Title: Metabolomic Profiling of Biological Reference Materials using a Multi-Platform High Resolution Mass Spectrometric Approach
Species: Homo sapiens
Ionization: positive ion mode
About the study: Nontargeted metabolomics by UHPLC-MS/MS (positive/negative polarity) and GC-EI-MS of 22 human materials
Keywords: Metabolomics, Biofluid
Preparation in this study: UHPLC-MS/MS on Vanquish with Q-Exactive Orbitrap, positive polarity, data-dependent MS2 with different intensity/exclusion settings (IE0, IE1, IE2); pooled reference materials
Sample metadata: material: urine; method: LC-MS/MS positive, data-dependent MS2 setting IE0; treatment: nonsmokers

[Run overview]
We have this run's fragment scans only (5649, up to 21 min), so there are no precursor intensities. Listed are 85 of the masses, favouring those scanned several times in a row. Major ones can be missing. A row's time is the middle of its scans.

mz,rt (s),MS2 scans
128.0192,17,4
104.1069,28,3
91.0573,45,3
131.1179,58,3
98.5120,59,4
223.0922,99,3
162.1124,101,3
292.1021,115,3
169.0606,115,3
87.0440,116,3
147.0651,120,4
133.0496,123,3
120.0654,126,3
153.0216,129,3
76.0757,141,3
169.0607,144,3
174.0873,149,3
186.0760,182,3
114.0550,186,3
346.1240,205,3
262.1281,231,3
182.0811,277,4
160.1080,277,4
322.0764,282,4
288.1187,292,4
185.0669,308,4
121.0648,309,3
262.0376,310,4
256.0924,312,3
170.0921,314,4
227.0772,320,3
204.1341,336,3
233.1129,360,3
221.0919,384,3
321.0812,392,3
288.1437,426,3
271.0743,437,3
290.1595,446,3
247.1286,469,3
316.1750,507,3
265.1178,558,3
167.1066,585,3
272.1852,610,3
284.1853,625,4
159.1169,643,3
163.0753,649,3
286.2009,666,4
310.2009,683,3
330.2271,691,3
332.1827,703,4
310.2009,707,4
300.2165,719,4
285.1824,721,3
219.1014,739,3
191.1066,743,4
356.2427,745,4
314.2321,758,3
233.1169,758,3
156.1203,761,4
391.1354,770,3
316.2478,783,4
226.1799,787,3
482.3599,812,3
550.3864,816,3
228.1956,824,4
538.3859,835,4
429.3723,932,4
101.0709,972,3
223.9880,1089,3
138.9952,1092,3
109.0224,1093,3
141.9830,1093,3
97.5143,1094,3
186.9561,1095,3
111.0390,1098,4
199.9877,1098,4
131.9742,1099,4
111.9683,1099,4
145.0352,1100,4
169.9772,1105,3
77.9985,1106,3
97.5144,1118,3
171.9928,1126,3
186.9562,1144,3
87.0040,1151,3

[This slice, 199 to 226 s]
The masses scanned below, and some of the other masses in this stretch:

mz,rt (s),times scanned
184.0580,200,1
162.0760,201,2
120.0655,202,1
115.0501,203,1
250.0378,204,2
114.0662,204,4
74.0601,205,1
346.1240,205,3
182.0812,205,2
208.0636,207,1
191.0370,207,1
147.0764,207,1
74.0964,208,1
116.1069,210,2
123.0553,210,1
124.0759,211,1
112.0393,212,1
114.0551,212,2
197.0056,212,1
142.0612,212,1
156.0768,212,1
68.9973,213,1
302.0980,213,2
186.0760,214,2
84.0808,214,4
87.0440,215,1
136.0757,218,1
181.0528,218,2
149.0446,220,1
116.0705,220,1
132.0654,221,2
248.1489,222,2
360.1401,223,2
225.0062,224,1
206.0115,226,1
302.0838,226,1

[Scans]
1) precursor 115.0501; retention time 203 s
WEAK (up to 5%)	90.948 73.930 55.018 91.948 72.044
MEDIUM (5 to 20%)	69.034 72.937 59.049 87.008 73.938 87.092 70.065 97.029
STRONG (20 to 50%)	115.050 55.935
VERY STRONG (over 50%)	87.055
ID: C4H7N2O2+; most likely C4H6N2O2 as [M+H]+. No structure assigned. Estimated probability 0.97.
Structure candidates for C4H6N2O2 [M+H]+, most likely first:
0.07 2,5-Diketopiperazine, OC1=NCC(O)=NC1
0.07 Dioxy-creatinine, CN1CC(O)=NC1=O
0.86 other
Annotated peaks:
m/z 115.050 C4H7N2O2+ (precursor)
m/z 87.055 C3H7N2O+ loss of CO
m/z 72.044 C3H6NO+ loss of HNCO
m/z 59.049 C3H7O+ loss of CN2O
m/z 55.018 C3H3O+ loss of CH4N2O

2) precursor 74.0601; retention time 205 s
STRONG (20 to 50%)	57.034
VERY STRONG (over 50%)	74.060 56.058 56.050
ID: C3H8NO+; most likely C3H7NO as [M+H]+. No structure assigned. Estimated probability 0.99.
Structure candidates for C3H7NO [M+H]+, most likely first:
0.07 Propanamide, CCC(N)=O
0.07 Aminoacetone, CC(=O)CN
0.07 2-aminoprop-2-en-1-ol, C=C(N)CO
0.07 3-Aminopropanal, NCCC=O
0.05 N-Methylacetamide, CNC(C)=O
0.67 other
Annotated peaks:
m/z 74.060 C3H8NO+ (precursor)
m/z 57.034 C3H5O+ loss of NH3
m/z 56.050 C3H6N+ loss of H2O

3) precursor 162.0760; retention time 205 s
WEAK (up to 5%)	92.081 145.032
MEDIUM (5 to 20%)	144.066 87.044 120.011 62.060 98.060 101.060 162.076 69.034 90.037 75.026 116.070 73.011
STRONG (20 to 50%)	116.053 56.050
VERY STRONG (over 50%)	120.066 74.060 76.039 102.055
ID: C6H12NO4+; most likely C6H11NO4 as [M+H]+. No structure assigned. Estimated probability 0.97. Likely class: Carboxylic acids and derivatives.
Structure candidates for C6H11NO4 [M+H]+, most likely first:
0.17 3-hydroxybutyroyl glycine, CC(O)CC(=O)NCC(=O)O
0.83 other
Annotated peaks:
m/z 162.076 C6H12NO4+ (precursor)
m/z 144.066 C6H10NO3+ loss of H2O
m/z 120.066 C4H10NO3+ loss of C2H2O
m/z 116.070 C5H10NO2+ loss of CH2O2
m/z 102.055 C4H8NO2+ loss of C2H4O2
m/z 101.060 C5H9O2+ loss of CH3NO2
m/z 98.060 C5H8NO+ loss of CH2O2 + H2O
m/z 87.044 C4H7O2+ loss of C2H5NO2
m/z 76.039 C2H6NO2+ loss of C4H6O2
m/z 74.060 C3H8NO+ loss of C3H4O3
m/z 69.034 C4H5O+ loss of C2H7NO3
m/z 62.060 C2H8NO+ loss of C4H4O3
m/z 56.050 C3H6N+ loss of C3H6O4

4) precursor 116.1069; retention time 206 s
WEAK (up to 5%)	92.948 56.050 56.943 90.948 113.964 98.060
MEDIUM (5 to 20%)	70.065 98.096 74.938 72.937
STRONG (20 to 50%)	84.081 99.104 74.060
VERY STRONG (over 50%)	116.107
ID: Ion formula C6H14NO+; adduct and structure open. Estimated probability 1.00.
Annotated peaks:
m/z 116.107 C6H14NO+ (precursor)
m/z 98.096 C6H12N+ loss of H2O
m/z 84.081 C5H10N+ loss of CH4O
m/z 74.060 C3H8NO+ loss of C3H6
m/z 70.065 C4H8N+ loss of C2H6O
m/z 56.050 C3H6N+ loss of C3H8O

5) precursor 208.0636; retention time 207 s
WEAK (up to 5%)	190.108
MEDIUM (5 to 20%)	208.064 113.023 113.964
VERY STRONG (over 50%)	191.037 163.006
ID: Ion formula C7H14NO4S+; adduct and structure open. Another ion of the same compound would help confirm this. Estimated probability 0.96.
Annotated peaks:
m/z 208.064 C7H14NO4S+ (precursor)
m/z 191.037 C7H11O4S+ loss of NH3
m/z 163.006 C5H7O4S+ loss of C2H7N
m/z 113.023 C5H5O3+

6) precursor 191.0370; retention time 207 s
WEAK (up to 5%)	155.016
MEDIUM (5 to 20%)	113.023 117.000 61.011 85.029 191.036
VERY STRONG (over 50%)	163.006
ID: Ion formula C7H11O4S+; adduct and structure open. Estimated probability 0.98.
Annotated peaks:
m/z 191.036 C7H11O4S+ (precursor)
m/z 163.006 C5H7O4S+ loss of C2H4
m/z 155.016 C7H7O2S+ loss of 2 H2O
m/z 117.000 C4H5O2S+ loss of C3H6O2
m/z 113.023 C5H5O3+ loss of C2H6OS
m/z 85.029 C4H5O2+ loss of C3H6O2S
m/z 61.011 C2H5S+ loss of C5H6O4

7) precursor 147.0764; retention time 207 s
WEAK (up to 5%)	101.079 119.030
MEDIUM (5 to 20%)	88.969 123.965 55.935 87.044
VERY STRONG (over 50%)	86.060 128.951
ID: C5H11N2O3+; most likely C5H10N2O3 as [M+H]+. No structure assigned. Estimated probability 0.91.
Annotated peaks:
m/z 87.044 C4H7O2+ loss of CH4N2O
m/z 86.060 C4H8NO+ loss of CH3NO2

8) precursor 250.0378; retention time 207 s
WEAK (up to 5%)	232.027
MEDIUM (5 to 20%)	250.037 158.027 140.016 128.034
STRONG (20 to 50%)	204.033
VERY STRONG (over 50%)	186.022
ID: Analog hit: a known compound | O=C(O)CCC(NC(CS)C(=O)O)C(=O)O | [M+H]+ | delta -2.0157 | -H2. Formula C8H11NO6S, [M+H]+. Suggests two fewer hydrogens (one more ring or double bond). Treat the relationship as a lead only.
Annotated peaks:
m/z 250.037 C8H12NO6S+ (precursor)
m/z 232.027 C8H10NO5S+ loss of H2O
m/z 204.033 C7H10NO4S+ loss of CH2O2
m/z 186.022 C7H8NO3S+ loss of CH2O2 + H2O
m/z 158.027 C6H8NO2S+ loss of C2H4O4
m/z 140.016 C6H6NOS+ loss of C2H6O5
m/z 128.034 C5H6NO3+ loss of C3H6O3S

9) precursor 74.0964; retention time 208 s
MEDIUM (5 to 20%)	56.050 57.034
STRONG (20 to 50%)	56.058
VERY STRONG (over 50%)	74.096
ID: Best ion formula, uncertain: C4H12N+.

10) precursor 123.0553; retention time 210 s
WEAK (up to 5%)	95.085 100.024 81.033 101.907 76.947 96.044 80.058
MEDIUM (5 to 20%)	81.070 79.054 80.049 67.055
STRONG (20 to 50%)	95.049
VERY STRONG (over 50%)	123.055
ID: Ion formula C6H7N2O+; adduct and structure open.

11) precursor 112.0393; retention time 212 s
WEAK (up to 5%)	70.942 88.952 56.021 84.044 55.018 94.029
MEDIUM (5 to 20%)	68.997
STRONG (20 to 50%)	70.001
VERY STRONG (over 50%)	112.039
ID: Best ion formula, uncertain: C5H6NO2+.

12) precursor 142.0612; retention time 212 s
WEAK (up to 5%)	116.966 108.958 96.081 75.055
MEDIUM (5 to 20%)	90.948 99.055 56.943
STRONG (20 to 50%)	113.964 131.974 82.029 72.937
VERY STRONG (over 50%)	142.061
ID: Reads as inorganic or metal-containing ion. A better scan would help confirm this. Estimated probability 0.78.

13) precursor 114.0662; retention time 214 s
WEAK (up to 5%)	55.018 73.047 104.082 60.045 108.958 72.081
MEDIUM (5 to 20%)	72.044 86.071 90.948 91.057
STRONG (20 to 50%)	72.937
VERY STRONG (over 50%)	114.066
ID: Ion formula C4H8N3O+; adduct and structure open. A better scan would help confirm this.

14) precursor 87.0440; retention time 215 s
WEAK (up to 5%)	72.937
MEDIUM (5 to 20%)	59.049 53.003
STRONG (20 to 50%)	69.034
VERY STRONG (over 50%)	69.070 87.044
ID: Ion formula C4H7O2+; adduct and structure open. A better scan would help confirm this.

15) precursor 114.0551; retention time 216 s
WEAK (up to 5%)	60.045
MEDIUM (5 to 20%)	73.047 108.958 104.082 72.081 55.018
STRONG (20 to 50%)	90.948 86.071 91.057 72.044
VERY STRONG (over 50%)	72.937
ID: Best ion formula, uncertain: C5H8NO2+. May be an in-source fragment.

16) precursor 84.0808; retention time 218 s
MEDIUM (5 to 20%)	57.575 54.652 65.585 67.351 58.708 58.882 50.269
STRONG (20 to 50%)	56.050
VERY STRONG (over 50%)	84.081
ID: Ion formula C5H10N+; adduct and structure open. A better scan would help confirm this.

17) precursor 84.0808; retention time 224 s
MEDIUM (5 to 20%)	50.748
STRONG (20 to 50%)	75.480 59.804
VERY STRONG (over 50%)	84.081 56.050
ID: Ion formula C5H10N+; adduct and structure open. A better scan would help confirm this. Estimated probability 0.98.
Annotated peaks:
m/z 84.081 C5H10N+ (precursor)
m/z 56.050 C3H6N+ loss of C2H4

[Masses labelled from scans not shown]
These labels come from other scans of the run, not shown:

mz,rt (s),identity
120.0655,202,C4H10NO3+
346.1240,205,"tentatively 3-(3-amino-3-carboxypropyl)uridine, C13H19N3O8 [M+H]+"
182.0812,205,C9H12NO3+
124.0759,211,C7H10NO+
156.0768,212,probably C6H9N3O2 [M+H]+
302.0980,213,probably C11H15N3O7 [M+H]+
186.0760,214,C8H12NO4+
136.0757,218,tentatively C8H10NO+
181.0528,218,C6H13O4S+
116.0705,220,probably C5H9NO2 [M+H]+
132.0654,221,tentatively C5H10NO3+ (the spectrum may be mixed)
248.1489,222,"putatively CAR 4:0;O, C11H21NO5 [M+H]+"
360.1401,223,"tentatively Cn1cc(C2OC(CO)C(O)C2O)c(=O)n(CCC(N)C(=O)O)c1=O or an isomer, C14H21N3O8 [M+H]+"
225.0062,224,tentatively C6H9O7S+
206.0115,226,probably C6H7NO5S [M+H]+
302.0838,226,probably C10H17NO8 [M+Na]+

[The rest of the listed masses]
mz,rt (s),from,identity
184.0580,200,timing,probably [M+Na]+ of the molecule that gives 162.0760 (C6H11NO4)
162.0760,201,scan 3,probably C6H11NO4 [M+H]+
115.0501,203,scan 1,probably C4H6N2O2 [M+H]+
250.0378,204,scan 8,probably C8H11NO6S [M+H]+
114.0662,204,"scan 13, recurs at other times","probably C4H8N3O+ (perhaps background, or a peak's tail)"
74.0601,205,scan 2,probably C3H7NO [M+H]+
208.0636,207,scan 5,probably C7H14NO4S+
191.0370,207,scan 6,C7H11O4S+
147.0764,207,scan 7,probably C5H10N2O3 [M+H]+
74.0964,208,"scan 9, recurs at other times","tentatively C4H12N+ (perhaps background, or a peak's tail)"
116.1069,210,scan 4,C6H14NO+
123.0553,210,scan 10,probably C6H7N2O+
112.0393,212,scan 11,tentatively C5H6NO2+
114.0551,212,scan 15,tentatively C5H8NO2+
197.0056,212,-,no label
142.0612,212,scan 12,probably an inorganic or metal-containing ion
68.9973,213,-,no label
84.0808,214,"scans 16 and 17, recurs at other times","probably C5H10N+ (perhaps background, or a peak's tail)"
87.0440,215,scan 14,probably C4H7O2+
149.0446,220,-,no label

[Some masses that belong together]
- At 201 s, 2 masses probably come from one molecule, C6H11NO4: 162.0760 [M+H]+ and 184.0580 [M+Na]+.